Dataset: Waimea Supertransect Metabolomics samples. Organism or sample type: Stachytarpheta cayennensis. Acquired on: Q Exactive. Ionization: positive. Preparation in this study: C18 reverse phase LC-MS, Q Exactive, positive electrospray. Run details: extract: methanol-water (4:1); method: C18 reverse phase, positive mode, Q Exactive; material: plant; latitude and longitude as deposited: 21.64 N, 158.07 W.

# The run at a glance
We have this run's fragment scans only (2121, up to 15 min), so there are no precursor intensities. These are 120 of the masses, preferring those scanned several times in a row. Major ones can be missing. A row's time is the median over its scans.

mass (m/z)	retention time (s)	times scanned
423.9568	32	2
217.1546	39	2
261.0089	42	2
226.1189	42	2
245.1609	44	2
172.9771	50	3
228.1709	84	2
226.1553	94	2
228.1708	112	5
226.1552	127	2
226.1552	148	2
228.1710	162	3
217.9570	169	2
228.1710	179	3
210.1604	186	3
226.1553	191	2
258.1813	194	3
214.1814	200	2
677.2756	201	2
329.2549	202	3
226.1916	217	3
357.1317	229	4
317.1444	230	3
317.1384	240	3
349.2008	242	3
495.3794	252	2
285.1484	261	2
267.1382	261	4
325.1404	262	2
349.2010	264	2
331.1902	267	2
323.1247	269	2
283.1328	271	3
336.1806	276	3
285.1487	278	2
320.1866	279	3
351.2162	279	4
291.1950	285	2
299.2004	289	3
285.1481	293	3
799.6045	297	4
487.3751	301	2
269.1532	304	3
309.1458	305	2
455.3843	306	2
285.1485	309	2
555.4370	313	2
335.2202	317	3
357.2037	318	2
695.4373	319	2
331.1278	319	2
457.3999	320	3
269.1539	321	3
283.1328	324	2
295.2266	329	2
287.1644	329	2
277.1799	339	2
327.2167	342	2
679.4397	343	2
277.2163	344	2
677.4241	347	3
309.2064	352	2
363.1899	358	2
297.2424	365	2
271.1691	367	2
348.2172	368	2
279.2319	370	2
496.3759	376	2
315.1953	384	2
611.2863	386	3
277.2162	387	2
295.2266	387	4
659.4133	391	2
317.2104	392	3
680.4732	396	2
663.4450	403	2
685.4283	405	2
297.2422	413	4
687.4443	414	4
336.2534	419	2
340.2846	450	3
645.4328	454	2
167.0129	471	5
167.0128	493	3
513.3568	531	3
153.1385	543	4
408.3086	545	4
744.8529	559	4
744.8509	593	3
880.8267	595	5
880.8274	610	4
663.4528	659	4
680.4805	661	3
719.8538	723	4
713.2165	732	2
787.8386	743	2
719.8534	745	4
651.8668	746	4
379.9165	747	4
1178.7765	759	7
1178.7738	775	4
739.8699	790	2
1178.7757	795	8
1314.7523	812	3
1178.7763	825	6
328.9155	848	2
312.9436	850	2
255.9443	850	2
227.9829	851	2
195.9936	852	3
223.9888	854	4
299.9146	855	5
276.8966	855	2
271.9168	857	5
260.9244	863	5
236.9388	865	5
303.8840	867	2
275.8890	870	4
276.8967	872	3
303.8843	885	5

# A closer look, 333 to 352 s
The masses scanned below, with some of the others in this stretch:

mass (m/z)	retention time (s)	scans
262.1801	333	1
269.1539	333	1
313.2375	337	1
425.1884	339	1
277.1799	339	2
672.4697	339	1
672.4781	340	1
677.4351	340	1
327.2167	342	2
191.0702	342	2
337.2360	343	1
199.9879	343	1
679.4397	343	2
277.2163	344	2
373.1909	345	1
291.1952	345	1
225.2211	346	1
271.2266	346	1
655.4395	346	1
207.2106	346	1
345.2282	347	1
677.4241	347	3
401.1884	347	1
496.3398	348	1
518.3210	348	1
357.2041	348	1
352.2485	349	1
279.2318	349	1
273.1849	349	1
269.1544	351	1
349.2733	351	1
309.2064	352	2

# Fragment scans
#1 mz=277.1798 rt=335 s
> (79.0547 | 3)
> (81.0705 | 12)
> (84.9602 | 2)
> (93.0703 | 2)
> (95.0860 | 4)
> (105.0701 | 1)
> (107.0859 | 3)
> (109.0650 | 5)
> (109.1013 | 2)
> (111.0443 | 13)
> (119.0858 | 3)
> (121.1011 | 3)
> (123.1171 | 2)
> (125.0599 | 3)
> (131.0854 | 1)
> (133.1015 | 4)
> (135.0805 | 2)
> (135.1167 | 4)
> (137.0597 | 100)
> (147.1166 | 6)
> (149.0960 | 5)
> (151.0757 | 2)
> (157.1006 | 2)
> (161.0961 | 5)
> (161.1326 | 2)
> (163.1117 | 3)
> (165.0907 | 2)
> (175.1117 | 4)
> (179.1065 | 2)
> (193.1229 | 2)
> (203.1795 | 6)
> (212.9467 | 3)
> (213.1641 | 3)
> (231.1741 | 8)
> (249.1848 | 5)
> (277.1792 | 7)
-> Composition C17H25O3+; not identified further.
Assigned peaks:
- 81.0705 C6H9+ (loss of C11H16O3)
- 95.0860 C7H11+ (loss of C10H14O3)
- 109.0650 C7H9O+ (loss of C10H16O2)
- 111.0443 C6H7O2+ (loss of C11H18O)
- 135.1167 C10H15+ (loss of C7H10O3)
- 137.0597 C8H9O2+ (loss of C9H16O)
- 147.1166 C11H15+ (loss of C6H10O3)
- 149.0960 C10H13O+ (loss of C7H12O2)
- 161.0961 C11H13O+ (loss of C6H12O2)
- 175.1117 C12H15O+ (loss of C5H10O2)
- 203.1795 C15H23+ (loss of C2H2O3)
- 231.1741 C16H23O+ (loss of CH2O2)
- 249.1848 C16H25O2+ (loss of CO)
- 277.1792 precursor

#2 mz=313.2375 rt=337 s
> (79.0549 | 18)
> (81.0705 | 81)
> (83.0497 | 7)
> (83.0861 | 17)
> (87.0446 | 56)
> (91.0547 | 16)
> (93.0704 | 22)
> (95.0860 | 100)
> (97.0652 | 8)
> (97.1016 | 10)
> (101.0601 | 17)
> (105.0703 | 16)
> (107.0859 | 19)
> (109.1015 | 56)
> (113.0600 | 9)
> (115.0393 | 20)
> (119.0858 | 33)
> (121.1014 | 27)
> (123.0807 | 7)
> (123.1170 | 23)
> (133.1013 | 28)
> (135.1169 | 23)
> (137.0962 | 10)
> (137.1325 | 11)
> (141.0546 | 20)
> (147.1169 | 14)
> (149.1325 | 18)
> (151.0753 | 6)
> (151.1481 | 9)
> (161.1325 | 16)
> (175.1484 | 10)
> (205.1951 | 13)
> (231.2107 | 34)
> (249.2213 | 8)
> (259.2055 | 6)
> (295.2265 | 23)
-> C18H33O4+; most likely C18H32O4 as [M+H]+. No structure assigned.
Assigned peaks:
- 79.0549 C6H7+
- 81.0705 C6H9+
- 83.0497 C5H7O+
- 83.0861 C6H11+
- 87.0446 C4H7O2+
- 91.0547 C7H7+
- 93.0704 C7H9+
- 95.0860 C7H11+
- 97.0652 C6H9O+
- 97.1016 C7H13+
- 101.0601 C5H9O2+
- 105.0703 C8H9+
- 107.0859 C8H11+
- 109.1015 C8H13+
- 113.0600 C6H9O2+
- 115.0393 C5H7O3+ (loss of C13H26O)
- 119.0858 C9H11+
- 121.1014 C9H13+ (loss of C9H20O4)
- 123.0807 C8H11O+ (loss of C10H22O3)
- 123.1170 C9H15+ (loss of C9H18O4)
- 133.1013 C10H13+
- 135.1169 C10H15+ (loss of C8H18O4)
- 137.0962 C9H13O+ (loss of C9H20O3)
- 137.1325 C10H17+ (loss of C8H16O4)
- 141.0546 C7H9O3+ (loss of C11H24O)
- 147.1169 C11H15+
- 149.1325 C11H17+ (loss of C7H16O4)
- 151.0753 C9H11O2+
- 151.1481 C11H19+ (loss of C7H14O4)
- 161.1325 C12H17+
- 205.1951 C15H25+ (loss of C3H8O4)
- 231.2107 C17H27+
- 249.2213 C17H29O+ (loss of CH2O2 + H2O)
- 259.2055 C18H27O+ (loss of 3 H2O)
- 295.2265 C18H31O3+ (loss of H2O)

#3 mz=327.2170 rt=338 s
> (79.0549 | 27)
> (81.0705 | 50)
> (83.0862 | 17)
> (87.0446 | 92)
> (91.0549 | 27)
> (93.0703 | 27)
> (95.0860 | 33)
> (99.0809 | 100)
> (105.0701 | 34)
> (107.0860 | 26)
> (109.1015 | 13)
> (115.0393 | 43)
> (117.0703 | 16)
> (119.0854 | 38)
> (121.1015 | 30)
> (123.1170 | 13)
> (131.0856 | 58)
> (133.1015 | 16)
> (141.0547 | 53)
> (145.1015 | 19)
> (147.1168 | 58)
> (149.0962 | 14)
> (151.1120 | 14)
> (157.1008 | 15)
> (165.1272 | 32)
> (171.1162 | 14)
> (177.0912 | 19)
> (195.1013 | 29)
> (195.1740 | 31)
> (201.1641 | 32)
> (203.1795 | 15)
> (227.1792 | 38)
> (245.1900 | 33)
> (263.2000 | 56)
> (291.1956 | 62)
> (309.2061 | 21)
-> Ion formula probably C18H31O5+.
Assigned peaks:
- 79.0549 C6H7+
- 81.0705 C6H9+
- 83.0862 C6H11+
- 87.0446 C4H7O2+
- 91.0549 C7H7+
- 93.0703 C7H9+
- 95.0860 C7H11+
- 99.0809 C6H11O+
- 105.0701 C8H9+
- 107.0860 C8H11+
- 109.1015 C8H13+
- 115.0393 C5H7O3+
- 117.0703 C9H9+
- 119.0854 C9H11+
- 121.1015 C9H13+
- 123.1170 C9H15+
- 131.0856 C10H11+
- 133.1015 C10H13+ (loss of C8H18O5)
- 141.0547 C7H9O3+ (loss of C11H22O2)
- 145.1015 C11H13+
- 147.1168 C11H15+ (loss of C7H16O5)
- 149.0962 C10H13O+ (loss of C8H18O4)
- 151.1120 C10H15O+ (loss of C8H16O4)
- 157.1008 C12H13+
- 165.1272 C11H17O+ (loss of C7H14O4)
- 177.0912 C11H13O2+
- 195.1013 C11H15O3+ (loss of C7H16O2)
- 195.1740 C13H23O+ (loss of C5H8O4)
- 201.1641 C15H21+
- 203.1795 C15H23+ (loss of C3H8O5)
- 227.1792 C17H23+
- 245.1900 C17H25O+
- 263.2000 C17H27O2+ (loss of CH2O2 + H2O)
- 291.1956 C18H27O3+ (loss of 2 H2O)
- 309.2061 C18H29O4+ (loss of H2O)

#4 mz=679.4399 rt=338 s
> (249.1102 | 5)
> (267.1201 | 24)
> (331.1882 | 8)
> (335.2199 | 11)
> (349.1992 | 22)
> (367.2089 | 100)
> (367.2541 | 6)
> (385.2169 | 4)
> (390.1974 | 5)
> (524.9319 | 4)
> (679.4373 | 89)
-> C36H64NaO10+; most likely C36H64O10 as [M+Na]+. No structure assigned. This scan alone may not settle the call.
Assigned peaks:
- 249.1102 C12H18NaO4+
- 267.1201 C12H20NaO5+
- 331.1882 C18H28NaO4+
- 335.2199 C18H32NaO4+
- 349.1992 C18H30NaO5+
- 367.2089 C18H32NaO6+
- 679.4373 precursor

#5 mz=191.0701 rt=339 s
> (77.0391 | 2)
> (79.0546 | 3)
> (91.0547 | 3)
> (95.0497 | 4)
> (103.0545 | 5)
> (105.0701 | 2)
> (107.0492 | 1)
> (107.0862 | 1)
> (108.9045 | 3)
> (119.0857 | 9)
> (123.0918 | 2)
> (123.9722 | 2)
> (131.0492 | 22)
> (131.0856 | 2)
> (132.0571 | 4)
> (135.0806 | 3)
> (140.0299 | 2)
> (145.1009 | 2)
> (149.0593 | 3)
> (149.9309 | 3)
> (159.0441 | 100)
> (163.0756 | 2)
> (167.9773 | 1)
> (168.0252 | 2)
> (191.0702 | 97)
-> Composition C11H11O3+; not identified further.
Assigned peaks:
- 103.0545 C8H7+ (loss of C3H4O3)
- 119.0857 C9H11+ (loss of C2O3)
- 131.0492 C9H7O+ (loss of C2H4O2)
- 159.0441 C10H7O2+ (loss of CH4O)
- 191.0702 precursor

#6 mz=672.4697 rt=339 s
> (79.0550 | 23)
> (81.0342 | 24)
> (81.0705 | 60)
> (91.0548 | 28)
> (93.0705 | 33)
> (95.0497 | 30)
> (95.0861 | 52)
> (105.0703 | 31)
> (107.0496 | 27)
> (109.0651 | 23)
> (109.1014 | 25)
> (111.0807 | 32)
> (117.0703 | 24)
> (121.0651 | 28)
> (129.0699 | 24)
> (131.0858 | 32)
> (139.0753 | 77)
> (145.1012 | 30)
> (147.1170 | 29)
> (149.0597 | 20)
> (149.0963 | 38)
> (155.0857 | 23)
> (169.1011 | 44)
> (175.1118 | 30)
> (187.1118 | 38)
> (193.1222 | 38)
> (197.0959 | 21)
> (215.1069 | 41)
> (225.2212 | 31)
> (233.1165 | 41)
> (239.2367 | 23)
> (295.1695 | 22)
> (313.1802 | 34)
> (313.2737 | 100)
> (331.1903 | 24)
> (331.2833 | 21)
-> By mass alone: 169.1011 C13H13+, 155.0857 C12H11+, 147.1170 C11H15+, 145.1012 C11H13+, 131.0858 C10H11+, 129.0699 C10H9+, 121.0651 C8H9O+, 117.0703 C9H9+, 111.0807 C7H11O+, 109.1014 C8H13+, 109.0651 C7H9O+, 107.0496 C7H7O+, 105.0703 C8H9+, 95.0861 C7H11+, 95.0497 C6H7O+, 93.0705 C7H9+, 91.0548 C7H7+, 81.0705 C6H9+, 81.0342 C5H5O+, 79.0550 C6H7+. Commonly read as 91.0548 (benzyl or tropylium), though other structures fit. Ranked ion formulas (unconfirmed): C36H66NO10+ 0.29. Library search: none.

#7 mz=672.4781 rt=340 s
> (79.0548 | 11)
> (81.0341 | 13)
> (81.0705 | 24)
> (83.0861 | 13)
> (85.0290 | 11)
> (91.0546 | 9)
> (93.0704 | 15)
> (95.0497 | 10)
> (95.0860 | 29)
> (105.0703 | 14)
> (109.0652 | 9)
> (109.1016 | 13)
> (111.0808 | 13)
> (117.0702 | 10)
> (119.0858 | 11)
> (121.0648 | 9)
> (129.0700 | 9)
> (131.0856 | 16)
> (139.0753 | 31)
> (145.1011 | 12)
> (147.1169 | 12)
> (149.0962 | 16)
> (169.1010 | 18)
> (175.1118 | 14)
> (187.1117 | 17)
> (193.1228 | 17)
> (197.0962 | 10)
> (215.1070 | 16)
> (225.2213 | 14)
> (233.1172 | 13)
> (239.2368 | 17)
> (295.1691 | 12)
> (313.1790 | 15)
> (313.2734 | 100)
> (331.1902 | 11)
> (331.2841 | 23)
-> By mass alone: 169.1010 C13H13+, 147.1169 C11H15+, 145.1011 C11H13+, 131.0856 C10H11+, 129.0700 C10H9+, 119.0858 C9H11+, 117.0702 C9H9+, 111.0808 C7H11O+, 109.1016 C8H13+, 109.0652 C7H9O+, 105.0703 C8H9+, 95.0860 C7H11+, 95.0497 C6H7O+, 93.0704 C7H9+, 91.0546 C7H7+, 85.0290 C4H5O2+, 83.0861 C6H11+, 81.0705 C6H9+, 81.0341 C5H5O+, 79.0548 C6H7+. Formula: undetermined. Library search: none.

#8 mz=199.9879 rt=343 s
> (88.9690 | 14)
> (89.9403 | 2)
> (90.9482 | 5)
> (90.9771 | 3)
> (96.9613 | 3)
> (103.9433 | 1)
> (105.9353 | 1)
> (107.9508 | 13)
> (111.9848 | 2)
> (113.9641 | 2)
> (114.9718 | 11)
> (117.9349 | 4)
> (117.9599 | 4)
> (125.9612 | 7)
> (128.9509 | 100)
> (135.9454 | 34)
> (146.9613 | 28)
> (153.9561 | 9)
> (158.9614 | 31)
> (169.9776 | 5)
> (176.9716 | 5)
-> Reads as inorganic or metal-containing ion.

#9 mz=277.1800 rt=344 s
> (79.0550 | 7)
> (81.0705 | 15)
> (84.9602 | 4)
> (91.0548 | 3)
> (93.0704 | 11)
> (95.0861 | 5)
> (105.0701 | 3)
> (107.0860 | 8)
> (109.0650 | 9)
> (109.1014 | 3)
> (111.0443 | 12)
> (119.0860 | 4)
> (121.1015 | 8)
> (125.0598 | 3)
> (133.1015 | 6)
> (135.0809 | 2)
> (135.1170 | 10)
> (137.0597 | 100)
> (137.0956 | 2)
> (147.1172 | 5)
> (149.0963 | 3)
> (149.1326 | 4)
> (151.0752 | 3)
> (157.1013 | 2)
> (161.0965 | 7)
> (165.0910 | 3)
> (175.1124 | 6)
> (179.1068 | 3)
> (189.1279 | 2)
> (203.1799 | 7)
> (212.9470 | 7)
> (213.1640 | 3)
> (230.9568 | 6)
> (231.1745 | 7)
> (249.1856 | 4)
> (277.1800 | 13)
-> Composition C17H25O3+; not identified further.
Assigned peaks:
- 79.0550 C6H7+ (loss of C11H18O3)
- 81.0705 C6H9+ (loss of C11H16O3)
- 93.0704 C7H9+ (loss of C10H16O3)
- 95.0861 C7H11+ (loss of C10H14O3)
- 107.0860 C8H11+ (loss of C9H14O3)
- 109.0650 C7H9O+ (loss of C10H16O2)
- 111.0443 C6H7O2+ (loss of C11H18O)
- 119.0860 C9H11+ (loss of C8H14O3)
- 121.1015 C9H13+ (loss of C8H12O3)
- 133.1015 C10H13+ (loss of C7H12O3)
- 135.1170 C10H15+ (loss of C7H10O3)
- 137.0597 C8H9O2+ (loss of C9H16O)
- 147.1172 C11H15+ (loss of C6H10O3)
- 149.1326 C11H17+ (loss of C6H8O3)
- 161.0965 C11H13O+ (loss of C6H12O2)
- 175.1124 C12H15O+ (loss of C5H10O2)
- 203.1799 C15H23+ (loss of C2H2O3)
- 231.1745 C16H23O+ (loss of CH2O2)
- 249.1856 C16H25O2+ (loss of CO)
- 277.1800 precursor

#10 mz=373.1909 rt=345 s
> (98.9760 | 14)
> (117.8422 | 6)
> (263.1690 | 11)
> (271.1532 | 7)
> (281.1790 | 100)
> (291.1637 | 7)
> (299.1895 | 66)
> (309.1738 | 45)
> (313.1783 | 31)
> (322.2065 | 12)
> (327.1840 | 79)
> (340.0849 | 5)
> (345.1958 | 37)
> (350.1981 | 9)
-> Probably not a sample metabolite as such: calcium adduct ion, CaC17H33O6+.

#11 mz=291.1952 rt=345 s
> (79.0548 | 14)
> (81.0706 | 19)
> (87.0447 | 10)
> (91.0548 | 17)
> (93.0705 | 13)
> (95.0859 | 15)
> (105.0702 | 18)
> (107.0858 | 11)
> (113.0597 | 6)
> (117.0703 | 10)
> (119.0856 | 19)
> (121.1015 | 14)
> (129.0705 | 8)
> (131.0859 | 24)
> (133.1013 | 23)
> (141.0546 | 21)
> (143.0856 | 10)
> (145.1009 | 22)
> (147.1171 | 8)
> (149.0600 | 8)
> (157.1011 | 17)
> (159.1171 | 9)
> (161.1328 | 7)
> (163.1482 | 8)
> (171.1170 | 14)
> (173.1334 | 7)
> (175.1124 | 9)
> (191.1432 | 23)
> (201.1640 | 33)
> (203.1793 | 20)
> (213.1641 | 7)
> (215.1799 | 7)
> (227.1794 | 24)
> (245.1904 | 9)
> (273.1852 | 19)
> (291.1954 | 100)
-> Composition C18H27O3+; not identified further.
Assigned peaks:
- 79.0548 C6H7+
- 81.0706 C6H9+
- 87.0447 C4H7O2+
- 91.0548 C7H7+
- 93.0705 C7H9+ (loss of C11H18O3)
- 95.0859 C7H11+ (loss of C11H16O3)
- 105.0702 C8H9+ (loss of C10H18O3)
- 107.0858 C8H11+ (loss of C10H16O3)
- 113.0597 C6H9O2+ (loss of C12H18O)
- 117.0703 C9H9+ (loss of C9H18O3)
- 119.0856 C9H11+ (loss of C9H16O3)
- 121.1015 C9H13+ (loss of C9H14O3)
- 129.0705 C10H9+ (loss of C8H18O3)
- 131.0859 C10H11+ (loss of C8H16O3)
- 133.1013 C10H13+ (loss of C8H14O3)
- 141.0546 C7H9O3+ (loss of C11H18)
- 143.0856 C11H11+ (loss of C7H16O3)
- 145.1009 C11H13+ (loss of C7H14O3)
- 147.1171 C11H15+ (loss of C7H12O3)
- 149.0600 C9H9O2+ (loss of C9H18O)
- 157.1011 C12H13+ (loss of C6H14O3)
- 159.1171 C12H15+ (loss of C6H12O3)
- 161.1328 C12H17+ (loss of C6H10O3)
- 163.1482 C12H19+ (loss of C6H8O3)
- 171.1170 C13H15+ (loss of C5H12O3)
- 173.1334 C13H17+ (loss of C5H10O3)
- 175.1124 C12H15O+ (loss of C6H12O2)
- 191.1432 C13H19O+ (loss of C5H8O2)
- 201.1640 C15H21+ (loss of C3H6O3)
- 203.1793 C15H23+ (loss of C3H4O3)
- 213.1641 C16H21+ (loss of C2H6O3)
- 215.1799 C16H23+ (loss of C2H4O3)
- 227.1794 C17H23+ (loss of CH2O2 + H2O)
- 245.1904 C17H25O+ (loss of CH2O2)
- 273.1852 C18H25O2+ (loss of H2O)
- 291.1954 precursor

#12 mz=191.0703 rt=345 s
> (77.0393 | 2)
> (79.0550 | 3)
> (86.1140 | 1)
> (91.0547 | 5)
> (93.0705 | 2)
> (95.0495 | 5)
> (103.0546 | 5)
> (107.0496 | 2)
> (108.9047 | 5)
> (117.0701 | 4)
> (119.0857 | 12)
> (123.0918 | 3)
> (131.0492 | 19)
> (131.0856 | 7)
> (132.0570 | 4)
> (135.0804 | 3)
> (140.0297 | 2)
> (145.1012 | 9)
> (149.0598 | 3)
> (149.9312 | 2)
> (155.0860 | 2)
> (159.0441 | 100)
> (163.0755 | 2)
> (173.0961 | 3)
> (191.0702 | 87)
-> Composition C11H11O3+; not identified further.
Assigned peaks:
- 91.0547 C7H7+ (loss of C4H4O3)
- 95.0495 C6H7O+ (loss of C5H4O2)
- 103.0546 C8H7+ (loss of C3H4O3)
- 117.0701 C9H9+ (loss of C2H2O3)
- 119.0857 C9H11+ (loss of C2O3)
- 131.0492 C9H7O+ (loss of C2H4O2)
- 159.0441 C10H7O2+ (loss of CH4O)
- 191.0702 precursor

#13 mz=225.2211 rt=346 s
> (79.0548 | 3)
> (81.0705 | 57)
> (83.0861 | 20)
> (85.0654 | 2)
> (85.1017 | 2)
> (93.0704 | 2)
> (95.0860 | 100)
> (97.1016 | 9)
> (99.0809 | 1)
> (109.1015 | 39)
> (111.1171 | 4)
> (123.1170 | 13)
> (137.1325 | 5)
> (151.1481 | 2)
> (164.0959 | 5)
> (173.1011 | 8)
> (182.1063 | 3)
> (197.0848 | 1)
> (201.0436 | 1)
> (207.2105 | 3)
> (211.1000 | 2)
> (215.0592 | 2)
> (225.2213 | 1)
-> Composition C15H29O+; not identified further.
Assigned peaks:
- 81.0705 C6H9+ (loss of C9H20O)
- 83.0861 C6H11+ (loss of C9H18O)
- 95.0860 C7H11+ (loss of C8H18O)
- 97.1016 C7H13+ (loss of C8H16O)
- 109.1015 C8H13+ (loss of C7H16O)
- 123.1170 C9H15+ (loss of C6H14O)
- 137.1325 C10H17+ (loss of C5H12O)
- 225.2213 precursor

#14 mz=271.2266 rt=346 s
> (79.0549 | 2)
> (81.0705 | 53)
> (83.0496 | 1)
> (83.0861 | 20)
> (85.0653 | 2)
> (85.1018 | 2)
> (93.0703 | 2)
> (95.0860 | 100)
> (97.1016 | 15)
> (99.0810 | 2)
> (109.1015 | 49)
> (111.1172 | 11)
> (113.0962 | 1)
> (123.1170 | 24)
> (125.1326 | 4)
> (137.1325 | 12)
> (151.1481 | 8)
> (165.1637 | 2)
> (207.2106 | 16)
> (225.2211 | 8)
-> C16H31O3+; most likely C16H30O3 as [M+H]+. No structure assigned.
Assigned peaks:
- 81.0705 C6H9+ (loss of C10H22O3)
- 83.0861 C6H11+ (loss of C10H20O3)
- 95.0860 C7H11+ (loss of C9H20O3)
- 97.1016 C7H13+ (loss of C9H18O3)
- 109.1015 C8H13+ (loss of C8H18O3)
- 111.1172 C8H15+ (loss of C8H16O3)
- 123.1170 C9H15+ (loss of C7H16O3)
- 125.1326 C9H17+ (loss of C7H14O3)
- 137.1325 C10H17+ (loss of C6H14O3)
- 151.1481 C11H19+ (loss of C5H12O3)
- 207.2106 C15H27+ (loss of CH2O2 + H2O)
- 225.2211 C15H29O+ (loss of CH2O2)

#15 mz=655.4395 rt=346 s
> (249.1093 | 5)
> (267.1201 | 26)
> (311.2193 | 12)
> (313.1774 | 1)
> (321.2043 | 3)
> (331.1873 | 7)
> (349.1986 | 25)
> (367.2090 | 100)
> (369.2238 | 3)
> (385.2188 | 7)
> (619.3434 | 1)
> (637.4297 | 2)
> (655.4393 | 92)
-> Ranked ion formulas (unconfirmed): C31H63N2O12+ 0.10. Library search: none.

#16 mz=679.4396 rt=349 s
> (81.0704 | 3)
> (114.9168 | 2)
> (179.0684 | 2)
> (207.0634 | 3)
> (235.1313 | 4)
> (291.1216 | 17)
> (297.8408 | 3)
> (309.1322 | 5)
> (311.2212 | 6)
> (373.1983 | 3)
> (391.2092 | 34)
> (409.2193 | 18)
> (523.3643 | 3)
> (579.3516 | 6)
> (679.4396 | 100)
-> C36H64NaO10+; most likely C36H64O10 as [M+Na]+. No structure assigned.
Assigned peaks:
- 81.0704 C6H9+
- 179.0684 C8H12NaO3+
- 207.0634 C9H12NaO4+
- 235.1313 C12H20NaO3+
- 291.1216 C14H20NaO5+
- 309.1322 C14H22NaO6+
- 373.1983 C20H30NaO5+
- 391.2092 C20H32NaO6+
- 409.2193 C20H34NaO7+
- 579.3516 C30H52NaO9+ (loss of C6H12O)
- 679.4396 precursor

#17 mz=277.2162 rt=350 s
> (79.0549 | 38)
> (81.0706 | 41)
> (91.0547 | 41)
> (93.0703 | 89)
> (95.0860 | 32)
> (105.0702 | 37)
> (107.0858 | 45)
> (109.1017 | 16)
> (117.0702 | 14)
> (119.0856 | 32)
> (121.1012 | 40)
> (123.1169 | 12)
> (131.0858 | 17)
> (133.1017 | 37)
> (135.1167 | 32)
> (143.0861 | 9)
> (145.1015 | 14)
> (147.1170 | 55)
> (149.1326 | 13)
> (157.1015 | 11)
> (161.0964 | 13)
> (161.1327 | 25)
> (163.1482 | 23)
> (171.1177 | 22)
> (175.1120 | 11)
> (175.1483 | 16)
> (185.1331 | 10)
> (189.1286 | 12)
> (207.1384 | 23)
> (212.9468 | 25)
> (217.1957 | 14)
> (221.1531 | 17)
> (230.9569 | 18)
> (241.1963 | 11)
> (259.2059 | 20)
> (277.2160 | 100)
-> Composition C18H29O2+; not identified further.
Assigned peaks:
- 79.0549 C6H7+ (loss of C12H22O2)
- 81.0706 C6H9+ (loss of C12H20O2)
- 91.0547 C7H7+ (loss of C11H22O2)
- 93.0703 C7H9+ (loss of C11H20O2)
- 95.0860 C7H11+ (loss of C11H18O2)
- 105.0702 C8H9+ (loss of C10H20O2)
- 107.0858 C8H11+ (loss of C10H18O2)
- 109.1017 C8H13+ (loss of C10H16O2)
- 117.0702 C9H9+ (loss of C9H20O2)
- 119.0856 C9H11+ (loss of C9H18O2)
- 121.1012 C9H13+ (loss of C9H16O2)
- 123.1169 C9H15+ (loss of C9H14O2)
- 131.0858 C10H11+ (loss of C8H18O2)
- 133.1017 C10H13+ (loss of C8H16O2)
- 135.1167 C10H15+ (loss of C8H14O2)
- 143.0861 C11H11+
- 145.1015 C11H13+ (loss of C7H16O2)
- 147.1170 C11H15+ (loss of C7H14O2)
- 149.1326 C11H17+ (loss of C7H12O2)
- 161.0964 C11H13O+ (loss of C7H16O)
- 161.1327 C12H17+ (loss of C6H12O2)
- 163.1482 C12H19+ (loss of C6H10O2)
- 175.1120 C12H15O+ (loss of C6H14O)
- 175.1483 C13H19+ (loss of C5H10O2)
- 189.1286 C13H17O+ (loss of C5H12O)
- 207.1384 C13H19O2+ (loss of C5H10)
- 217.1957 C16H25+ (loss of C2H4O2)
- 241.1963 C18H25+ (loss of 2 H2O)
- 259.2059 C18H27O+ (loss of H2O)
- 277.2160 precursor

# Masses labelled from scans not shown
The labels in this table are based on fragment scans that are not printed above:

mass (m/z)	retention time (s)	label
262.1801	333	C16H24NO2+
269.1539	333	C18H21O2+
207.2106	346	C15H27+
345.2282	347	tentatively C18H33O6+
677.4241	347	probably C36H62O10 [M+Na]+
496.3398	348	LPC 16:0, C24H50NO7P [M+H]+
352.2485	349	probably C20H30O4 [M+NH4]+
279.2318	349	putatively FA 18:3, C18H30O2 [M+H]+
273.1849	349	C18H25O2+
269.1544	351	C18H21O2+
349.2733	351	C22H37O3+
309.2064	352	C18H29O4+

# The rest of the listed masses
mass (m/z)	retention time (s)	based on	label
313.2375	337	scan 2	probably C18H32O4 [M+H]+
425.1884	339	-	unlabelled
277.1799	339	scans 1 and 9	C17H25O3+
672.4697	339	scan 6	unlabelled
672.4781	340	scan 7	unlabelled
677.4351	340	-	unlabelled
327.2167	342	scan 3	tentatively C18H31O5+
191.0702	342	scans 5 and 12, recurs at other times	C11H11O3+ (perhaps background, or a peak's tail)
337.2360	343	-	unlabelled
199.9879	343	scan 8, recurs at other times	probably an inorganic or metal-containing ion (perhaps background, or a peak's tail)
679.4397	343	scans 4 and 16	probably C36H64O10 [M+Na]+
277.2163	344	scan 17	C18H29O2+
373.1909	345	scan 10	probably a calcium adduct ion
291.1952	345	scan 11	C18H27O3+
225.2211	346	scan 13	C15H29O+
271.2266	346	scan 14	probably C16H30O3 [M+H]+
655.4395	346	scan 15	unlabelled
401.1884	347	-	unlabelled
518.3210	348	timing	probably [M+Na]+ of the molecule that gives 496.3398 (LPC 16:0)
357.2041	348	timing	probably [M+Na]+ of the molecule that gives 352.2485 (C20H30O4)

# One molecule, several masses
- At 348 s, 2 masses probably come from one molecule, LPC 16:0 (C24H50NO7P): 496.3398 [M+H]+ and 518.3210 [M+Na]+.
- At 349 s, 2 masses probably come from one molecule, C20H30O4: 352.2485 [M+NH4]+ and 357.2041 [M+Na]+.